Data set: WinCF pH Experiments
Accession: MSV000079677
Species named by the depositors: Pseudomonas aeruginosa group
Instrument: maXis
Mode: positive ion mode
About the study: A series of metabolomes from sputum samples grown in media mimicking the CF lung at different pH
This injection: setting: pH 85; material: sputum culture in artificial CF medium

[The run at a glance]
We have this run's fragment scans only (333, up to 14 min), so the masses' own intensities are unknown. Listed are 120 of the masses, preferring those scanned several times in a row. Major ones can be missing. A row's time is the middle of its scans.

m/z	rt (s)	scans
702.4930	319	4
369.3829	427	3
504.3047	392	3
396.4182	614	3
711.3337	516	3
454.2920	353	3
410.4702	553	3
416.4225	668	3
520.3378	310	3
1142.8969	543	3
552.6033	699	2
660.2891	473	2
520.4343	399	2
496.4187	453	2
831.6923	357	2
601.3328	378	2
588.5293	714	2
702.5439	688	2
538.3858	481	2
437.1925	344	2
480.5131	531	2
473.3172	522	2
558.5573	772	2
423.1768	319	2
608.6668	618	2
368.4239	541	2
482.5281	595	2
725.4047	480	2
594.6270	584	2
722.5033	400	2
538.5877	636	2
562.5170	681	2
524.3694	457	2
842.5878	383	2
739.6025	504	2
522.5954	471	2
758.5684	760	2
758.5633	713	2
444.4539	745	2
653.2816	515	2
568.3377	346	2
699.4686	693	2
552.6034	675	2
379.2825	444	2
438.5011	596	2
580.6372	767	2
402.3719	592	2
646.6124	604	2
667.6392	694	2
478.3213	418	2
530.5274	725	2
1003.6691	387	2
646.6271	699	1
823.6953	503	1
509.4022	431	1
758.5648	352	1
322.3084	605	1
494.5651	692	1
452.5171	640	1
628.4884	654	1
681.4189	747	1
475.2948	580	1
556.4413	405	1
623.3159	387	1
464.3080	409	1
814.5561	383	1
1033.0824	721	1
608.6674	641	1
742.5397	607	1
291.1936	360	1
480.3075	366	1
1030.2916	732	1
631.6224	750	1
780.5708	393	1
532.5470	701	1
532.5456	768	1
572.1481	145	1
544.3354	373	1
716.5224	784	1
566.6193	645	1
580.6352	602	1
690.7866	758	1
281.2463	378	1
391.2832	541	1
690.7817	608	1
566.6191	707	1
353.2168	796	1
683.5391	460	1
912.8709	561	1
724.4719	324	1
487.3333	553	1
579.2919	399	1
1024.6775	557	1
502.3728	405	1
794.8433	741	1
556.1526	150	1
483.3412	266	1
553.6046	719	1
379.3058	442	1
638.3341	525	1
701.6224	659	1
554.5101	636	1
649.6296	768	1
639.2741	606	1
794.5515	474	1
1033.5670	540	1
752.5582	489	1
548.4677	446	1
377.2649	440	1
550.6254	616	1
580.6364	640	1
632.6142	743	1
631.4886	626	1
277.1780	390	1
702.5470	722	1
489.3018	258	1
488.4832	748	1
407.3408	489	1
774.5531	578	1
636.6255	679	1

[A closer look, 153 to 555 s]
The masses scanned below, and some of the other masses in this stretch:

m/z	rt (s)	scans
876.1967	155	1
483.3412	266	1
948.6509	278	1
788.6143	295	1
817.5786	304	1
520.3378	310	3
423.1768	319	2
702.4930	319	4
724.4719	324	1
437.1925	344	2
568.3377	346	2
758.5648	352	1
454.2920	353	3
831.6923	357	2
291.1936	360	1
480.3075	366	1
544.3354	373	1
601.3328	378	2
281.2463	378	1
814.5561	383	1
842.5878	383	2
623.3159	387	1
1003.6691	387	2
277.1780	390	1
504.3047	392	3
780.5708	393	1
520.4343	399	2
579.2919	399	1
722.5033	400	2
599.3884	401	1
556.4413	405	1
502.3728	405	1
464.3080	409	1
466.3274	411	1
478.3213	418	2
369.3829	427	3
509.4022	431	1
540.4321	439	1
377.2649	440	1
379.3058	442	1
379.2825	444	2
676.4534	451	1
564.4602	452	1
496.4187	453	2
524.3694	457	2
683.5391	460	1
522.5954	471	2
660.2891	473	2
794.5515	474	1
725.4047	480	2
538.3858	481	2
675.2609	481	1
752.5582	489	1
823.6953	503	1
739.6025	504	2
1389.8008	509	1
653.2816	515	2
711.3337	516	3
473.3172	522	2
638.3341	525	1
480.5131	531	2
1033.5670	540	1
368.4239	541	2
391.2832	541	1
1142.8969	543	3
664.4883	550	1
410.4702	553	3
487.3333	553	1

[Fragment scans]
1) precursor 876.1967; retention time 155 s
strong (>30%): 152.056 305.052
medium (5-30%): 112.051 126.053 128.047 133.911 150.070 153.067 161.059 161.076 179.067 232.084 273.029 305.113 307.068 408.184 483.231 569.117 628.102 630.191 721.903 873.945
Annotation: Tentative composition C30H40N9O18P2+.
Peak assignments: m/z 153.067 C5H14O3P+; m/z 152.056 C5H6N5O+; m/z 128.047 C2H11NO3P+; m/z 112.051 C4H6N3O+

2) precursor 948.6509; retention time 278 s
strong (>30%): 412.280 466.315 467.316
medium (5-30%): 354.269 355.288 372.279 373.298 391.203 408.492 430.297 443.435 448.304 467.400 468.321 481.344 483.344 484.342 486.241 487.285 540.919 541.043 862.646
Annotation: Tentative composition C52H90N3O12+. Another ion of the same compound would help confirm this.
Peak assignments: m/z 862.646 C49H88N3O9+ (loss of C3H2O3); m/z 484.342 C30H46NO4+; m/z 468.321 C28H42N3O3+; m/z 467.400 C31H51N2O+; m/z 466.315 C26H44NO6+; m/z 448.304 C26H42NO5+; m/z 443.435 C30H55N2+; m/z 412.280 C21H38N3O5+; m/z 355.288 C24H37NO+•

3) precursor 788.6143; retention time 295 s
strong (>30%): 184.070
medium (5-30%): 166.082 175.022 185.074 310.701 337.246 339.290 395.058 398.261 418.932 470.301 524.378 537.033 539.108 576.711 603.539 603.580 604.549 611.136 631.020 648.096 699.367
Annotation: Tentative composition C44H87NO8P+.

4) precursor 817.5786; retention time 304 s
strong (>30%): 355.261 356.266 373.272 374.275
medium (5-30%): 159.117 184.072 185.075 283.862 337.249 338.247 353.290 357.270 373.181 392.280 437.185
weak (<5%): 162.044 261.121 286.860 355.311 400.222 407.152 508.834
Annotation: Tentative composition C48H81O10+. This spectrum alone may not be enough to confirm it.
Peak assignments: m/z 373.272 C24H37O3+; m/z 373.181 C25H25O3+; m/z 355.261 C24H35O2+; m/z 159.117 C12H15+

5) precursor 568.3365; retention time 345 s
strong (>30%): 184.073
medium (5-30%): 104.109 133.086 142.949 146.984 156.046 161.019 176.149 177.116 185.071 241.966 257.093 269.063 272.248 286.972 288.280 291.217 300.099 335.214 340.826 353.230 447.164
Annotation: Tentative composition C30H51NO7P+. A better scan would help confirm this.

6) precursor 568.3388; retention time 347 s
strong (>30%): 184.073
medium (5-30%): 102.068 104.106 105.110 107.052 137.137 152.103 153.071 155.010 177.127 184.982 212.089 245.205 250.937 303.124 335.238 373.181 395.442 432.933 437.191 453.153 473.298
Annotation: [M+H]+ of LPC 22:6, C30H50NO7P (rule-based lipid annotation).
Peak assignments: m/z 177.127 C12H17O+; m/z 155.010 C3H8O5P+; m/z 153.071 C12H9+; m/z 104.106 C5H14NO+

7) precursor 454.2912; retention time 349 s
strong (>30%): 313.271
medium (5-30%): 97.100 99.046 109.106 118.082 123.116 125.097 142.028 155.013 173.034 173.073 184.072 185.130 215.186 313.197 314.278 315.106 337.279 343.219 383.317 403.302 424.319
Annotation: Tentative composition C21H45NO7P+.

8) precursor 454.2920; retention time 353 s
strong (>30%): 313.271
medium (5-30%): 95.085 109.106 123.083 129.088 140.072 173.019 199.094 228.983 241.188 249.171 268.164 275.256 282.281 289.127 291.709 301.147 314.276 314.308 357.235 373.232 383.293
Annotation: Ion formula C21H45NO7P+; adduct and structure open. Class: Glycerophospholipids.
Peak assignments: m/z 383.293 C19H44O5P+ (loss of C2HNO2); m/z 373.232 C16H38O7P+ (loss of C5H7N); m/z 313.271 C19H37O3+; m/z 275.256 C16H35O3+; m/z 95.085 C7H11+

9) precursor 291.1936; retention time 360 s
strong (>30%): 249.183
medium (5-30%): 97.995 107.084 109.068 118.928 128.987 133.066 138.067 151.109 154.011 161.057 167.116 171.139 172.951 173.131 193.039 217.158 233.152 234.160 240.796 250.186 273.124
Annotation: Tentative composition C18H27O3+. A better scan would help confirm this.
Peak assignments: m/z 249.183 C16H25O2+ (loss of C2H2O); m/z 234.160 C15H22O2+•; m/z 233.152 C15H21O2+ (loss of C3H6O); m/z 217.158 C15H21O+ (loss of C3H6O2); m/z 171.139 C10H19O2+; m/z 138.067 C8H10O2+•; m/z 107.084 C8H11+

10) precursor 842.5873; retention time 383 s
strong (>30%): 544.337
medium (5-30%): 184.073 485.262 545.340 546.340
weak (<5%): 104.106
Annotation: Tentatively the lipid PC 38:4;O2 (C46H84NO10P, [M+H]+). A better scan would help confirm this.
Peak assignments: m/z 546.340 C24H53NO10P+; m/z 544.337 C28H51NO7P+; m/z 104.106 C5H14NO+

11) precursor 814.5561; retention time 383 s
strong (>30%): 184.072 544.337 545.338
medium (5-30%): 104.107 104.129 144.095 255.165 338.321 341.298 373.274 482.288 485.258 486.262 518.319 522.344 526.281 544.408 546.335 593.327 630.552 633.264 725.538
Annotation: Tentative composition C44H81NO10P+.
Peak assignments: m/z 522.344 C29H48NO7+; m/z 486.262 C24H41NO7P+; m/z 482.288 C22H45NO8P+; m/z 373.274 C24H37O3+; m/z 104.107 C5H14NO+

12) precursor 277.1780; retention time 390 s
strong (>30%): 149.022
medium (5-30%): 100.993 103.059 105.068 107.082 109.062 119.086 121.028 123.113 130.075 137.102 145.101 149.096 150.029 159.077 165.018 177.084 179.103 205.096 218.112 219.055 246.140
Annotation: Tentative composition C17H25O3+. A better scan would help confirm this.
Peak assignments: m/z 149.096 C10H13O+; m/z 149.022 C8H5O3+; m/z 145.101 C11H13+; m/z 121.028 C7H5O2+

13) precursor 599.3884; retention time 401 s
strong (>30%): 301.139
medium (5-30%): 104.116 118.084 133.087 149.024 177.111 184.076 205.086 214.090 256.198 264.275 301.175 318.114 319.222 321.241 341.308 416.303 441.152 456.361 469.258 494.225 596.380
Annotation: Small ions: 133.087 C6H13O3+. Often a marker: 133.087 (polyethylene glycol unit); isomers are possible.

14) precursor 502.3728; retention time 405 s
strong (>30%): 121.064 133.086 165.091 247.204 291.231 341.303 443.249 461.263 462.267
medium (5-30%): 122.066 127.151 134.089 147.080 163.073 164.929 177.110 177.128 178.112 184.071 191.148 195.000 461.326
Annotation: Tentative composition C27H52NO7+. Much of the strong signal is not assigned to this ion.

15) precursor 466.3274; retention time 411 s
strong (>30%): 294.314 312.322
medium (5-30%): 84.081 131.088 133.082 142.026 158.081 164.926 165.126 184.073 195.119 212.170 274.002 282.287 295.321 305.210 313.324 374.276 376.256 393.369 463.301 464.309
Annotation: Probably LPE O-18:1, C23H48NO6P, as [M+H]+.
Peak assignments: m/z 294.314 C20H40N+; m/z 158.081 C7H12NO3+; m/z 142.026 C2H9NO4P+; m/z 84.081 C5H10N+

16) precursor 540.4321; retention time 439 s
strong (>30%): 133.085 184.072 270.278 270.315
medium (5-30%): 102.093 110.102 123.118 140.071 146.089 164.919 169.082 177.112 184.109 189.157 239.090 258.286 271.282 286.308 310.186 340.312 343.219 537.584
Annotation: Small ions: 140.071 C7H10NO2+, 123.118 C9H15+.

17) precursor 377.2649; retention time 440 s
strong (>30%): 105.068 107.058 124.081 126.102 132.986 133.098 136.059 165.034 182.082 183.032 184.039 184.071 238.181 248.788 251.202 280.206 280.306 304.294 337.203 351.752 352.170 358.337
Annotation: Small ions: 126.102 C6H12N3+.

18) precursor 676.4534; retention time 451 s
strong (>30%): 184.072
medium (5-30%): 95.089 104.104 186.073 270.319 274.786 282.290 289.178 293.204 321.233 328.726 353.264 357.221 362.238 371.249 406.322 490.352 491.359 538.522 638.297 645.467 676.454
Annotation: Tentative composition C35H67NO9P+. Class: Glycerophospholipids.
Peak assignments: m/z 676.454 C35H67NO9P+ (precursor); m/z 357.221 C26H29O+; m/z 289.178 C18H25O3+

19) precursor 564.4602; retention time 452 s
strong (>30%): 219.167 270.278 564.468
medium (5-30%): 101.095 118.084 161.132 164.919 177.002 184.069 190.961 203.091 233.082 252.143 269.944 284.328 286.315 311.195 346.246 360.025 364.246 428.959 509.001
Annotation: Small ions: 161.132 C12H17+.

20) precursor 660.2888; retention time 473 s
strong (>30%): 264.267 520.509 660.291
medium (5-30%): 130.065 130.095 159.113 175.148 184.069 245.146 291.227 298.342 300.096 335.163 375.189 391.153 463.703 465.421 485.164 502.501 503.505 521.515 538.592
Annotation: Tentative composition C38H43N3NaO4S+. A better scan would help confirm this.

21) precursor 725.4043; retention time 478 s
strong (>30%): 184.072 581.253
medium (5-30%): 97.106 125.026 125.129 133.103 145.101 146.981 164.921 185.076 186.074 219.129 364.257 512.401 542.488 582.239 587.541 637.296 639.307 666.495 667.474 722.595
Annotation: Small ions: 145.101 C11H13+.

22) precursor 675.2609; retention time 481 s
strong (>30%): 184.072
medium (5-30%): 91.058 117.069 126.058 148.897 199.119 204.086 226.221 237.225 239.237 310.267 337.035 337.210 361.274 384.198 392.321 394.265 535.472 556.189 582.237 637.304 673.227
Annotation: Small ions: 117.069 C9H9+.

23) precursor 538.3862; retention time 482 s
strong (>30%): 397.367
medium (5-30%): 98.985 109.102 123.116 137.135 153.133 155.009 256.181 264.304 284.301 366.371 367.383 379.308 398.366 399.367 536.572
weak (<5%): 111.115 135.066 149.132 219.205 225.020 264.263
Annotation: LPE 22:0, C27H56NO7P, [M+H]+; lysophosphatidylethanolamine by its class-specific fragments.
Peak assignments: m/z 397.367 C25H49O3+; m/z 366.371 C24H48NO+; m/z 149.132 C11H17+; m/z 123.116 C9H15+; m/z 109.102 C8H13+

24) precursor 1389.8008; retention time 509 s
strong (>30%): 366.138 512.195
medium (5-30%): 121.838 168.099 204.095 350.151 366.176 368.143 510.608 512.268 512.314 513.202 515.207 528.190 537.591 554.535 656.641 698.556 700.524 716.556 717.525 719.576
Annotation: Tentative composition C66H121N2O28+. A better scan would help confirm this.
Peak assignments: m/z 512.314 C34H42NO3+; m/z 512.268 C22H42NO12+; m/z 512.195 C20H34NO14+; m/z 366.176 C15H28NO9+; m/z 366.138 C14H24NO10+
Structure candidates for C66H120N2O28 [M+H]+, most likely first: Fuc-GA1 t18:0/16:1, CCCCCCCCCC=CCCCCC(=O)NC(COC1OC(CO)C(OC2OC(CO)C(OC3OC(CO)C(O)C(OC4OC(CO)C(O)C(O)C4OC4OC(C)C(O)C(O)C4O)C3NC(C)=O)C(O)C2O)C(O)C1O)C(O)C(O)CCCCCCCCCCCCCC: 15%; GalGb4Cer d18:1/16:0, CCCCCCCCCCCCCC=CC(O)C(COC1OC(CO)C(OC2OC(CO)C(OC3OC(CO)C(O)C(OC4OC(CO)C(O)C(OC5OC(CO)C(O)C(O)C5O)C4NC(C)=O)C3O)C(O)C2O)C(O)C1O)NC(=O)CCCCCCCCCCCCCCC: 9%; GalGb4Cer d18:0/16:1, CCCCCCCCCC=CCCCCC(=O)NC(COC1OC(CO)C(OC2OC(CO)C(OC3OC(CO)C(O)C(OC4OC(CO)C(O)C(OC5OC(CO)C(O)C(O)C5O)C4NC(C)=O)C3O)C(O)C2O)C(O)C1O)C(O)CCCCCCCCCCCCCCC: 4%; NOR1 d18:1/16:0, CCCCCCCCCCCCCC=CC(O)C(COC1OC(CO)C(OC2OC(CO)C(OC3OC(CO)C(O)C(OC4OC(CO)C(OC5OC(CO)C(O)C(O)C5O)C(O)C4NC(C)=O)C3O)C(O)C2O)C(O)C1O)NC(=O)CCCCCCCCCCCCCCC: 3%; something else: 69%

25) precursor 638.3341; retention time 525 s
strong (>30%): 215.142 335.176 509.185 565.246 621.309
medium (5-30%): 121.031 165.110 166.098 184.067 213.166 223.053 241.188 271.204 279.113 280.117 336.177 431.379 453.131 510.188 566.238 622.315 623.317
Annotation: Tentative composition C33H54NO7P2+.
Peak assignments: m/z 621.309 C33H51O7P2+ (loss of NH3); m/z 565.246 C29H43O7P2+ (loss of C4H11N); m/z 509.185 C25H35O7P2+; m/z 271.204 C19H27O+; m/z 215.142 C15H19O+
Structure candidates for C33H50O7P2 [M+NH4]+, most likely first: CC(C)(C)c1ccc(OP2OCC3(CO2)COP(=O)(Oc2ccc(C(C)(C)C)cc2C(C)(C)C)OC3)c(C(C)(C)C)c1: 11%; something else: 89%

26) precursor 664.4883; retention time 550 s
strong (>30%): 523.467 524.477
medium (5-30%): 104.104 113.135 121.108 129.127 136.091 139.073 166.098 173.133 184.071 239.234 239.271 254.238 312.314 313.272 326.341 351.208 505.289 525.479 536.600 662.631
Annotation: Tentative composition C35H71NO8P+.

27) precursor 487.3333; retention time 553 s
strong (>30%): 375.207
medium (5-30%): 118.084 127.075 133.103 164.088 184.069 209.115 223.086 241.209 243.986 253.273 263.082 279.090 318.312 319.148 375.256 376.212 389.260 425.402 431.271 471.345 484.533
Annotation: Tentative composition C30H48O3P+. A better scan would help confirm this.

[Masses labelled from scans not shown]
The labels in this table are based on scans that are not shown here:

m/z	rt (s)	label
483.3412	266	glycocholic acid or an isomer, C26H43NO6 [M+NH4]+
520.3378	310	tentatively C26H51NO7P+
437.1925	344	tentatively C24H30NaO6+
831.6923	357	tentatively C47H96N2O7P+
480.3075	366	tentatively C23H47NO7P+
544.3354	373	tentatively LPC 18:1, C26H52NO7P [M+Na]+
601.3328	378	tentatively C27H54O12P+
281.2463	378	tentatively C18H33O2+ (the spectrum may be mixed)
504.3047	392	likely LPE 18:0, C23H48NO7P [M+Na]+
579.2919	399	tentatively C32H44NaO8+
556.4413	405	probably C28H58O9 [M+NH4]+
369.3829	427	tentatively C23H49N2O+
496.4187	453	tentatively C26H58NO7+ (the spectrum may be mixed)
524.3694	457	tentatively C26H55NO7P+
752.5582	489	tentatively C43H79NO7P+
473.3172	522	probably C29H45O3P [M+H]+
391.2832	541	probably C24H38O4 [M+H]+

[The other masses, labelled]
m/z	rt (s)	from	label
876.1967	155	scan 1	tentatively C30H40N9O18P2+
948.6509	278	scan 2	tentatively C52H90N3O12+
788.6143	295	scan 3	tentatively C44H87NO8P+
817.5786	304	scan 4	tentatively C48H81O10+
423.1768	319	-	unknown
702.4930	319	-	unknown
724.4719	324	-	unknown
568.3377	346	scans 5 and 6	LPC 22:6, C30H50NO7P [M+H]+
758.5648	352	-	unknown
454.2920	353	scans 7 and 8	tentatively C21H45NO7P+
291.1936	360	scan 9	tentatively C18H27O3+
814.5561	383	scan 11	tentatively C44H81NO10P+
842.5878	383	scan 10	tentatively PC 38:4;O2, C46H84NO10P [M+H]+
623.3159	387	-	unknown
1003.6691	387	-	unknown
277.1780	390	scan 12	tentatively C17H25O3+
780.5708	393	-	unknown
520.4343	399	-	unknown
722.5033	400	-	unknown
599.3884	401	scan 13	unknown
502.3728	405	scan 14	tentatively C27H52NO7+ (the spectrum may be mixed)
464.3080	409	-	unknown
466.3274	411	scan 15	likely LPE O-18:1, C23H48NO6P [M+H]+
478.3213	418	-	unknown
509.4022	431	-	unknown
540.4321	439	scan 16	unknown
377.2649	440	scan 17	unknown
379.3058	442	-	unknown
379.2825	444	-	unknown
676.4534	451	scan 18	tentatively C35H67NO9P+
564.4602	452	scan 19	unknown
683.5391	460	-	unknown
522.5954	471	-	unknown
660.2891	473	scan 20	tentatively C38H43N3NaO4S+
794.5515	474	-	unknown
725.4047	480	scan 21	unknown
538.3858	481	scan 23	LPE 22:0, C27H56NO7P [M+H]+
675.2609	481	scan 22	unknown
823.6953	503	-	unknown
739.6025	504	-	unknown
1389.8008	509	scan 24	tentatively C66H121N2O28+
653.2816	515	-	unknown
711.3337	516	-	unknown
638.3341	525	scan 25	tentatively C33H54NO7P2+
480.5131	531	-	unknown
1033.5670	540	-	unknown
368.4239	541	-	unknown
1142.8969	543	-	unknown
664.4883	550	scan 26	tentatively C35H71NO8P+
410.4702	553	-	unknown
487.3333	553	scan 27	tentatively C30H48O3P+